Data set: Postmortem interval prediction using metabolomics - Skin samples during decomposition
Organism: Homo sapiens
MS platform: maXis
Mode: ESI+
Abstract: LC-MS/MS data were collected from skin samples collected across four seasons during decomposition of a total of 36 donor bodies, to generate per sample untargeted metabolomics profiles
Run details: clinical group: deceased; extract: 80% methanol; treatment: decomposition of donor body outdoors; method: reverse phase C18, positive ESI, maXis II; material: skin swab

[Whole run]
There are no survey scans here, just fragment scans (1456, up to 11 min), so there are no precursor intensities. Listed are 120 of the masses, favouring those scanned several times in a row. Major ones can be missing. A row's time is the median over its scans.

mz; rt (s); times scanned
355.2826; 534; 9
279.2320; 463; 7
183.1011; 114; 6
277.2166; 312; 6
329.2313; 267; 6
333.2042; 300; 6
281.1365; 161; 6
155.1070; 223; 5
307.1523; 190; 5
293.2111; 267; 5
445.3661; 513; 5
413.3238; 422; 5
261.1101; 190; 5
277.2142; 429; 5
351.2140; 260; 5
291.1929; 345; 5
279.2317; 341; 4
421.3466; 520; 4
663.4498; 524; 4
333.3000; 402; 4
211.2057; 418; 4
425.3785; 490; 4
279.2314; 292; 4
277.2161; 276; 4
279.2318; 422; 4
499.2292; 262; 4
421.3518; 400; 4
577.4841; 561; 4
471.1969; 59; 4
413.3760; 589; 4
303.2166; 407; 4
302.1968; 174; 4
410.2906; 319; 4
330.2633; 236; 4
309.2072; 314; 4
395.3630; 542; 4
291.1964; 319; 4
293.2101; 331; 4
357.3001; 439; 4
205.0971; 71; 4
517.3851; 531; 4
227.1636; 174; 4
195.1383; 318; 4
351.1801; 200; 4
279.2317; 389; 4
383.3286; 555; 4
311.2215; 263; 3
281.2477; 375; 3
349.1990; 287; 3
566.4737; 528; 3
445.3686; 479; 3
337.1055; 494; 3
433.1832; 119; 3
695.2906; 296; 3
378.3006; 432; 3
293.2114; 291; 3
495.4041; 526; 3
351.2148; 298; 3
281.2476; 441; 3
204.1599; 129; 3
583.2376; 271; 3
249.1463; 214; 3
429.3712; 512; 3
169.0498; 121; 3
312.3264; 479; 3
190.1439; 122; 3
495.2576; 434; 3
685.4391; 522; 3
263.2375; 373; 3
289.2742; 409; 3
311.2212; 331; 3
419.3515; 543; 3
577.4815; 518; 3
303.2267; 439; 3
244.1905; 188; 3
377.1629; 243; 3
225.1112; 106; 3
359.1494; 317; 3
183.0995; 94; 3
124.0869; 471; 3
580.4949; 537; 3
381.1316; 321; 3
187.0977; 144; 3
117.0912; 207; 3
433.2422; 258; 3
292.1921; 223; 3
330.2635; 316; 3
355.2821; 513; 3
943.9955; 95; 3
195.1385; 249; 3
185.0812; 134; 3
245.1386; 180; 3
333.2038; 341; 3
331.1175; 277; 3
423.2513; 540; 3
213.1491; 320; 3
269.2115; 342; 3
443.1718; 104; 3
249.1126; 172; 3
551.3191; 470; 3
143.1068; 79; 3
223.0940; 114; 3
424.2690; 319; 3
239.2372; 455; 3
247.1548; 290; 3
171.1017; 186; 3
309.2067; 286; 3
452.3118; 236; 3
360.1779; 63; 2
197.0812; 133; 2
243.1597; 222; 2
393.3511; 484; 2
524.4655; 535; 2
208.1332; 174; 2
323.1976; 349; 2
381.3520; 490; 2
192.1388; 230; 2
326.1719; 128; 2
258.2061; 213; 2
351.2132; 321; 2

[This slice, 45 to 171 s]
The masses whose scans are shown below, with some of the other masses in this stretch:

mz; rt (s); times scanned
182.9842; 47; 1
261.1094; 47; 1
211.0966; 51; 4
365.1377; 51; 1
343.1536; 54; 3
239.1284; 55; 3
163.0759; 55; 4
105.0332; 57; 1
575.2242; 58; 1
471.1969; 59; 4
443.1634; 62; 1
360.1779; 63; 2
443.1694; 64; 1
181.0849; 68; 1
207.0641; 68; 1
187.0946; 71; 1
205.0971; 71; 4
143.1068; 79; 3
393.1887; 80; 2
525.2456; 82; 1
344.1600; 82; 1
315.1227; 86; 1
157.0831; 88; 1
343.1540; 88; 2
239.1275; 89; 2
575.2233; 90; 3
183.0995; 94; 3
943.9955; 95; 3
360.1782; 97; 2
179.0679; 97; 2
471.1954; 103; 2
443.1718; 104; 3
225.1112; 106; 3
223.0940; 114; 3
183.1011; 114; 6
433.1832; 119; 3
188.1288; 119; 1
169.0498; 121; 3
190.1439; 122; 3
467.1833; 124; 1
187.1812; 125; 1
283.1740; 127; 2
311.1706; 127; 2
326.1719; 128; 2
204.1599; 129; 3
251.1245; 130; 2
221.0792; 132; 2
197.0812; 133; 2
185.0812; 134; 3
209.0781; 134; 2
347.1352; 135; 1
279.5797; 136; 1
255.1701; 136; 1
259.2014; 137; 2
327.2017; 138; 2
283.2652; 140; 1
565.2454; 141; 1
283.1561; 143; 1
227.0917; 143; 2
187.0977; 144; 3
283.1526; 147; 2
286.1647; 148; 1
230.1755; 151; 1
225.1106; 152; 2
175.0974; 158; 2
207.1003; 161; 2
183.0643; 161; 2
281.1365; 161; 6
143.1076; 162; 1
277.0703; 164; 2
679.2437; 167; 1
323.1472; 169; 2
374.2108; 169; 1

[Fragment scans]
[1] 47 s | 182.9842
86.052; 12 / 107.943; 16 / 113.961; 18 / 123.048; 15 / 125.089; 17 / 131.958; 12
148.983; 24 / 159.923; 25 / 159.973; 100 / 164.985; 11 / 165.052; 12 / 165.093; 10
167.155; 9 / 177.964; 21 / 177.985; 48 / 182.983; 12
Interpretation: Reads as inorganic or metal-containing ion. A better scan would help confirm this.

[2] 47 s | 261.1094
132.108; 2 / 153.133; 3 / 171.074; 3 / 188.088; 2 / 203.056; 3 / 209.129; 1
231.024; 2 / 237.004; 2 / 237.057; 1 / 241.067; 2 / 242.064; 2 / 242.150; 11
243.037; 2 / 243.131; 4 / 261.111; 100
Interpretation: Best ion formula, uncertain: C15H17O4+. A better scan would help confirm this.

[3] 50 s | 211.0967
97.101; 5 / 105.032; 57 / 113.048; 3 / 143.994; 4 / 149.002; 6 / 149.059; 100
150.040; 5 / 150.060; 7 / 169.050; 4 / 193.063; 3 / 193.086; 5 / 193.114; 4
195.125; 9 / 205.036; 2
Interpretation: [M+H]+ of C11H14O4, probably 2-(2-Hydroxyethoxy)ethyl benzoate, O=C(OCCOCCO)c1ccccc1. Likely class: Benzene and substituted derivatives.
Possible structures for C11H14O4 [M+H]+ (probability):
- 2-(2-Hydroxyethoxy)ethyl benzoate, O=C(OCCOCCO)c1ccccc1: 74%
- something else: 26%
Annotated peaks:
- m/z 97.101 C7H13+
- m/z 105.032 C7H5O+ benzoyl
- m/z 149.059 C9H9O2+
- m/z 169.050 C8H9O4+
- m/z 193.086 C11H13O3+

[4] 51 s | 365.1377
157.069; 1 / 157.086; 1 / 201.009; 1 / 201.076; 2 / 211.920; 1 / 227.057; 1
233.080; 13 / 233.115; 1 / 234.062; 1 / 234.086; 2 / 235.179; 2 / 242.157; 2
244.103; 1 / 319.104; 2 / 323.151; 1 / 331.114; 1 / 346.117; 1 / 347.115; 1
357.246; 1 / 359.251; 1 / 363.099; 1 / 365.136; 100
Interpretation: Tentatively Di(propylene glycol) dibenzoate, CC(COCC(C)OC(=O)c1ccccc1)OC(=O)c1ccccc1 or a related isomer (C20H22O5, [M+Na]+). Another ion of the same compound would help confirm this.
Annotated peaks:
- m/z 157.086 C8H13O3+
- m/z 201.076 C9H13O5+
- m/z 365.136 C20H22NaO5+ (precursor)

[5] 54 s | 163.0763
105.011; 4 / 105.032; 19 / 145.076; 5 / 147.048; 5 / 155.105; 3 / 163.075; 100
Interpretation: Composition C10H11O2+; not identified further. A better scan would help confirm this.
Possible structures (probability):
- Benzoylacetone, CC(=O)CC(=O)c1ccccc1 as [M+H]+: 21%
- Allyl benzoate, C=CCOC(=O)c1ccccc1 as [M+H]+: 9%
- 3-hydroxypropyl benzoate, O=C(OCCCO)c1ccccc1 as [M+H-H2O]+: 8%
- something else: 62%
Annotated peaks:
- m/z 105.032 C7H5O+
- m/z 163.075 C10H11O2+ (precursor)

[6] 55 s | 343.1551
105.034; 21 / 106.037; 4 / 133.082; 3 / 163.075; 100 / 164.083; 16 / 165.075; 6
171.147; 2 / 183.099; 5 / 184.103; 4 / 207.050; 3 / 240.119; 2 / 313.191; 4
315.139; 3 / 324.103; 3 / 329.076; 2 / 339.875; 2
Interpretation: Tentatively Di(propylene glycol) dibenzoate, CC(COCC(C)OC(=O)c1ccccc1)OC(=O)c1ccccc1 (C20H22O5, [M+H]+). Likely class: Benzene and substituted derivatives.
Possible structures for C20H22O5 [M+H]+ (probability):
- Di(propylene glycol) dibenzoate, CC(COCC(C)OC(=O)c1ccccc1)OC(=O)c1ccccc1: 60%
- 2-(2-benzoyloxypropoxy)propyl benzoate, CC(COC(=O)c1ccccc1)OCC(C)OC(=O)c1ccccc1: 11%
- 3-(3-benzoyloxypropoxy)propyl benzoate, O=C(OCCCOCCCOC(=O)c1ccccc1)c1ccccc1: 10%
- 2-(1-benzoyloxypropan-2-yloxy)propyl benzoate, CC(COC(=O)c1ccccc1)OC(C)COC(=O)c1ccccc1: 9%
- something else: 10%
Annotated peaks:
- m/z 105.034 C7H5O+
- m/z 163.075 C10H11O2+
- m/z 165.075 C6H13O5+

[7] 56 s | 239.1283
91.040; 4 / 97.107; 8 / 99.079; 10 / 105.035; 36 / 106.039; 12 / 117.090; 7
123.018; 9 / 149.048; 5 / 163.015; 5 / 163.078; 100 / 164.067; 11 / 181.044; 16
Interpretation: Composition C13H19O4+; not identified further. A better scan would help confirm this. Much of the strong signal is not assigned to this ion.

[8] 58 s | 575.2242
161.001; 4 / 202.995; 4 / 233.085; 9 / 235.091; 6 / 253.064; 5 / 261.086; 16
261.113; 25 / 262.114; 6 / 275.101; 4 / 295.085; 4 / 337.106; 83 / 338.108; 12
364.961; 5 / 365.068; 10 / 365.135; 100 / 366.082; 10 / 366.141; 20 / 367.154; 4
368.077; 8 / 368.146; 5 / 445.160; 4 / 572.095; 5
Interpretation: C31H36NaO9+; most likely C31H36O9 as [M+Na]+. No structure assigned.
Annotated peaks:
- m/z 365.068 C20H13O7+

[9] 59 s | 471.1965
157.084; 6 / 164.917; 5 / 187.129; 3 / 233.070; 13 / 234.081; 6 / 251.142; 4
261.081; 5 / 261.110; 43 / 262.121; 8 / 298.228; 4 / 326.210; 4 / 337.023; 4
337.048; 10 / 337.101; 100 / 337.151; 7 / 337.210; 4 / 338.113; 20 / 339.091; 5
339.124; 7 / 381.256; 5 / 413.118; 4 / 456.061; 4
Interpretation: C24H32NaO8+; most likely C24H32O8 as [M+Na]+. No structure assigned. A better scan would help confirm this.
Annotated peaks:
- m/z 157.084 C6H14NaO3+
- m/z 337.101 C18H18NaO5+
- m/z 339.124 C18H20NaO5+

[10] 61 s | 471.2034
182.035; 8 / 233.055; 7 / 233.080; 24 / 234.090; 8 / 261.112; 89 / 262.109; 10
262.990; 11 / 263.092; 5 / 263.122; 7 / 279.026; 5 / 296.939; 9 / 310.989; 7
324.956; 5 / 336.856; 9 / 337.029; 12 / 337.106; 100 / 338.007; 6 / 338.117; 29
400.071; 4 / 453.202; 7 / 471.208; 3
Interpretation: Best ion formula, uncertain: C24H32NaO8+. A better scan would help confirm this.
Annotated peaks:
- m/z 233.055 C14H10NaO2+
- m/z 263.092 C14H15O5+
- m/z 337.106 C18H18NaO5+

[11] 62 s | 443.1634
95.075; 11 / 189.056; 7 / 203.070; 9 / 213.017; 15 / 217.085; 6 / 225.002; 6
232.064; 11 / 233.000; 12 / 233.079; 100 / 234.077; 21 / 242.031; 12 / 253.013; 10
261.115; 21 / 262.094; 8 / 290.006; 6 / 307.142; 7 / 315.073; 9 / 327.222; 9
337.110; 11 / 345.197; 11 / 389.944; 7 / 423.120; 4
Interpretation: Best ion formula, uncertain: C22H28NaO8+. A better scan would help confirm this.
Annotated peaks:
- m/z 189.056 C11H9O3+
- m/z 261.115 C15H17O4+
- m/z 307.142 C13H23O8+
- m/z 337.110 C20H17O5+

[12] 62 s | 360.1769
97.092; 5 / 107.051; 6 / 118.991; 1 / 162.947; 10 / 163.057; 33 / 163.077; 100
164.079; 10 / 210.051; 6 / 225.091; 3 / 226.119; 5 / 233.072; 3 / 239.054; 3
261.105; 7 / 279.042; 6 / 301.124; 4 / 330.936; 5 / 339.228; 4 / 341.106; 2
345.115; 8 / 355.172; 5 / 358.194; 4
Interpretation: Composition C20H26NO5+; not identified further. A better scan would help confirm this. Much of the strong signal is not assigned to this ion.

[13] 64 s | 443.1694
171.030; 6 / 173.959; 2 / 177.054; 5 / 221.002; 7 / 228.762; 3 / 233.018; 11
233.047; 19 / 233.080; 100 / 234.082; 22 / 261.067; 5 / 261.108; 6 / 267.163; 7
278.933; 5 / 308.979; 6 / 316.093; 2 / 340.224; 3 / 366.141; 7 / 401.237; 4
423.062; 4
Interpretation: Composition C22H28NaO8+; not identified further. A better scan would help confirm this.
Annotated peaks:
- m/z 171.030 C7H7O5+
- m/z 177.054 C10H9O3+
- m/z 233.047 C12H9O5+
- m/z 261.108 C13H18NaO4+

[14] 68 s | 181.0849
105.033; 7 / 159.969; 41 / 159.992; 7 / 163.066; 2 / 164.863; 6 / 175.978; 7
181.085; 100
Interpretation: Best ion formula, uncertain: C10H13O3+. A better scan would help confirm this.

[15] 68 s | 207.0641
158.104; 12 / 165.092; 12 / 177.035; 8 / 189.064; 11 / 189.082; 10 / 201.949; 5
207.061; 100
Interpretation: Best ion formula, uncertain: C9H12NaO4+. A better scan would help confirm this.

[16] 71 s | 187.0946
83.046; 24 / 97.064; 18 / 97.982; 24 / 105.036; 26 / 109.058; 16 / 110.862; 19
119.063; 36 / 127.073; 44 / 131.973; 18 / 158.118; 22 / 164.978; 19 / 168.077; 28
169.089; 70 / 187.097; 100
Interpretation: Best ion formula, uncertain: C9H15O4+. A better scan would help confirm this. Much of the strong signal is not assigned to this ion.

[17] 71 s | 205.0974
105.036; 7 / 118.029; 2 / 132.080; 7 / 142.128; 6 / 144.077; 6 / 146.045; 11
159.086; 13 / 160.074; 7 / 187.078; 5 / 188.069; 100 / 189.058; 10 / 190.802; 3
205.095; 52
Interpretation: Ranked ion formulas (unconfirmed): C11H13N2O2+, score 0.97. Top candidate: [M+H]+ of C11H12N2O2. Assuming C11H13N2O2+: peaks explained: 188.069 C11H10NO2+, 132.080 C9H10N+. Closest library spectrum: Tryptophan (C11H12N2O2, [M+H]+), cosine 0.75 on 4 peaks; too weak to name it.

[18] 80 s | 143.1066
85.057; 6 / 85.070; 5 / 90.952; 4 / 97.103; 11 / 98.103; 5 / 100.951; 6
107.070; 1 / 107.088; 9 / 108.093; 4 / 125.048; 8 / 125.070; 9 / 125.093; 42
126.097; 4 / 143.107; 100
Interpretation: Composition C8H15O2+; not identified further. A better scan would help confirm this.

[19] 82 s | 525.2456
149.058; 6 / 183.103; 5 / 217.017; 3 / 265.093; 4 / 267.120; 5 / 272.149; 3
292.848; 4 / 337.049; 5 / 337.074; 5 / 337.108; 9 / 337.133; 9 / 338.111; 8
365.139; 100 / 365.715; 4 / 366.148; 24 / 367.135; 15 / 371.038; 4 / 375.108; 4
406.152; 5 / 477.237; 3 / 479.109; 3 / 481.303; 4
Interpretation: Best ion formula, uncertain: C30H37O8+.
Annotated peaks:
- m/z 149.058 C9H9O2+
- m/z 183.103 C10H15O3+
- m/z 337.074 C19H13O6+
- m/z 337.108 C20H17O5+
- m/z 365.139 C22H21O5+
- m/z 367.135 C18H23O8+
- m/z 375.108 C19H19O8+

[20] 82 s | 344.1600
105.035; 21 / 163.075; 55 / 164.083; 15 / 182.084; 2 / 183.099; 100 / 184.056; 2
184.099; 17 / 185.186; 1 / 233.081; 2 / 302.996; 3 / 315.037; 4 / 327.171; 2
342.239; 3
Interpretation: Ranked ion formulas (unconfirmed): C18H22N3O4+, score 0.59. Top candidate: [M+H]+ of C18H21N3O4. Assuming C18H22N3O4+: assigned product ions: 163.075 C10H11O2+, 105.035 C7H5O+. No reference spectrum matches.

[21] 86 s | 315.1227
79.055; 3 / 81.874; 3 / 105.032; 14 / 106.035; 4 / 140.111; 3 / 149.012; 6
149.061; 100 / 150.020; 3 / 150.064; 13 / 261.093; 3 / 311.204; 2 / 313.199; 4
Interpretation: [M+H]+ of C18H18O5, probably Diethylene glycol dibenzoate, O=C(OCCOCCOC(=O)c1ccccc1)c1ccccc1.
Possible structures for C18H18O5 [M+H]+ (probability):
- Diethylene glycol dibenzoate, O=C(OCCOCCOC(=O)c1ccccc1)c1ccccc1: 83%
- something else: 17%
Annotated peaks:
- m/z 105.032 C7H5O+ benzoyl
- m/z 149.061 C9H9O2+

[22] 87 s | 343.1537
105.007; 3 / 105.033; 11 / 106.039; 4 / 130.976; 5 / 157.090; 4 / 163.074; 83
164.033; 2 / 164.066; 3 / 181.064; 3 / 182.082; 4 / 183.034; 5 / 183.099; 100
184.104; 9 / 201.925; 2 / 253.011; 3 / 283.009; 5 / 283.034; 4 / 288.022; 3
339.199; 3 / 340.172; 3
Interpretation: Best ion formula, uncertain: C20H23O5+. A better scan would help confirm this. Much of the strong signal is not assigned to this ion.

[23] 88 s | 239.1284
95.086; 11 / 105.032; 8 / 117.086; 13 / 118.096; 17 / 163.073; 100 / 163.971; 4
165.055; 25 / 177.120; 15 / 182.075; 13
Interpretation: Composition C13H19O4+; not identified further. A better scan would help confirm this. Much of the strong signal is not assigned to this ion.

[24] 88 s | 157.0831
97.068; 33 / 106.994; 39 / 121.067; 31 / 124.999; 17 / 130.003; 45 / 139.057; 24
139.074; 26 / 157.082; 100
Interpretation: Best ion formula, uncertain: C6H14NaO3+. The call may need more than this one scan. Much of the strong signal is not assigned to this ion.

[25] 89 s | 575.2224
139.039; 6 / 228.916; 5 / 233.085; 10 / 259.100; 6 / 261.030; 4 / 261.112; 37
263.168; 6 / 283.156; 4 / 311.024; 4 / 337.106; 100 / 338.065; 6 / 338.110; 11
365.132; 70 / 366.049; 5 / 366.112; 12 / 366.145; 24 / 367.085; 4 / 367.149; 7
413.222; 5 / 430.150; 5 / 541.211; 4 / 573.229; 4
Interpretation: C31H36NaO9+; most likely C31H36O9 as [M+Na]+. No structure assigned.
Annotated peaks:
- m/z 139.039 C7H7O3+
- m/z 259.100 C8H19O9+
- m/z 283.156 C15H23O5+
- m/z 365.132 C20H22NaO5+
- m/z 367.085 C20H15O7+

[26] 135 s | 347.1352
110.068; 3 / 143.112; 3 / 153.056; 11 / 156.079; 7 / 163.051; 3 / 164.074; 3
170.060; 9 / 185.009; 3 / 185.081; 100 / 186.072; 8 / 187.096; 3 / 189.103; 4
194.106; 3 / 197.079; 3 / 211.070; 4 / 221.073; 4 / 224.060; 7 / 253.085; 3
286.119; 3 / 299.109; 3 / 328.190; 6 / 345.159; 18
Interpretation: Best ion formula, uncertain: C15H23O9+.
Annotated peaks:
- m/z 153.056 C8H9O3+
- m/z 185.081 C9H13O4+

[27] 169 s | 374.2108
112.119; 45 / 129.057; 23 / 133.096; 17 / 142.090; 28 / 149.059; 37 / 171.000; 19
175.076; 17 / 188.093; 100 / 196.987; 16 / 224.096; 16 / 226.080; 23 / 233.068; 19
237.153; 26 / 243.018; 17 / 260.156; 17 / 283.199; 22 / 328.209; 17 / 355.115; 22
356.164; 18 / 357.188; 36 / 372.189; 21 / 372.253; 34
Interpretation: Neutral losses: NH3 to 357.188, CH2O2 to 328.209. Formula: undetermined. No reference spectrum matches.

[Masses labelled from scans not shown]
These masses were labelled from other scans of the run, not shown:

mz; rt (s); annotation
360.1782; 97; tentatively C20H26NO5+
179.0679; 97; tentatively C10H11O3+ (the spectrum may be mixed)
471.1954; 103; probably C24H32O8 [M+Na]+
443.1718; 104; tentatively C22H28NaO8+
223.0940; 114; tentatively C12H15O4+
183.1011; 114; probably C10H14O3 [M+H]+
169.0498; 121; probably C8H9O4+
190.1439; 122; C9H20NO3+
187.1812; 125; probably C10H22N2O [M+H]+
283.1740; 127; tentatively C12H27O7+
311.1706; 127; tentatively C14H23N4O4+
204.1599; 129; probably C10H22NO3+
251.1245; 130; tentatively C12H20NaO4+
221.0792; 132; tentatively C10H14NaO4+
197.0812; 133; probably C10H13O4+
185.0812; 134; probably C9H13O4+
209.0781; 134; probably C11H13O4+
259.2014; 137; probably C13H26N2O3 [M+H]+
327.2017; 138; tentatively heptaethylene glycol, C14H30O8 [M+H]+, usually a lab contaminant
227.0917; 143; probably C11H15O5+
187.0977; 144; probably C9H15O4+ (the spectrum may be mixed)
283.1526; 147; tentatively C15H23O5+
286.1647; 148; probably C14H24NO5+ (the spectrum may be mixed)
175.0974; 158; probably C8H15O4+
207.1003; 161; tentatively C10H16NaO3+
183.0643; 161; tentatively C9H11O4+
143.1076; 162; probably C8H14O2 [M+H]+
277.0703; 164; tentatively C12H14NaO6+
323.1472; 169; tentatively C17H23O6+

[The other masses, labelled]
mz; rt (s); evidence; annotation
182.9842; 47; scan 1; probably an inorganic or metal-containing ion
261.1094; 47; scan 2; tentatively C15H17O4+
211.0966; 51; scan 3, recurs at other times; likely 2-(2-Hydroxyethoxy)ethyl benzoate, C11H14O4 [M+H]+, usually a lab contaminant (perhaps background, or a peak's tail)
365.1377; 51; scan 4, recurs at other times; tentatively Di(propylene glycol) dibenzoate or an isomer, C20H22O5 [M+Na]+, usually a lab contaminant (perhaps background, or a peak's tail)
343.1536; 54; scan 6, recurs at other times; tentatively Di(propylene glycol) dibenzoate, C20H22O5 [M+H]+, usually a lab contaminant (perhaps background, or a peak's tail)
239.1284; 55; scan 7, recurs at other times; probably C13H19O4+ (the spectrum may be mixed) (perhaps background, or a peak's tail)
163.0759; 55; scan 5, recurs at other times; probably C10H11O2+ (perhaps background, or a peak's tail)
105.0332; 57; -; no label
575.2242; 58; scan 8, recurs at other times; probably C31H36O9 [M+Na]+ (perhaps background, or a peak's tail)
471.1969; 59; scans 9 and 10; probably C24H32O8 [M+Na]+
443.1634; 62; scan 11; tentatively C22H28NaO8+
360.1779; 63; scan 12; probably C20H26NO5+ (the spectrum may be mixed)
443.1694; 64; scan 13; probably C22H28NaO8+
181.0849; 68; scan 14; tentatively C10H13O3+
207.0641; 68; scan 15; tentatively C9H12NaO4+
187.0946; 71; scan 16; tentatively C9H15O4+ (the spectrum may be mixed)
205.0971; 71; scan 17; no label
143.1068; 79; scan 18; probably C8H15O2+
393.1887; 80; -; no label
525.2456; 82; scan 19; tentatively C30H37O8+
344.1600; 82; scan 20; no label
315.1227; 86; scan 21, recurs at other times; likely Diethylene glycol dibenzoate, C18H18O5 [M+H]+, usually a lab contaminant (perhaps background, or a peak's tail)
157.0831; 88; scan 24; tentatively C6H14NaO3+ (the spectrum may be mixed)
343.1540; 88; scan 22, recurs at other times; tentatively C20H23O5+ (the spectrum may be mixed) (perhaps background, or a peak's tail)
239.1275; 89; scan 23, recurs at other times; probably C13H19O4+ (the spectrum may be mixed) (perhaps background, or a peak's tail)
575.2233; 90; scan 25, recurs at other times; probably C31H36O9 [M+Na]+ (perhaps background, or a peak's tail)
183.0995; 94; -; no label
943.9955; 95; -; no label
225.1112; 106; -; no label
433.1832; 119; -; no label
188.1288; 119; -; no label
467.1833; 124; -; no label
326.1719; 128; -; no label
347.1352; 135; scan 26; tentatively C15H23O9+
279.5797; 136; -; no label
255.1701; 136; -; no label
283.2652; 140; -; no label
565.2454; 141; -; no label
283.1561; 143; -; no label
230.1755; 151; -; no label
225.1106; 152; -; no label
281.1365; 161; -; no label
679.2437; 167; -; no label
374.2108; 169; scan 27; no label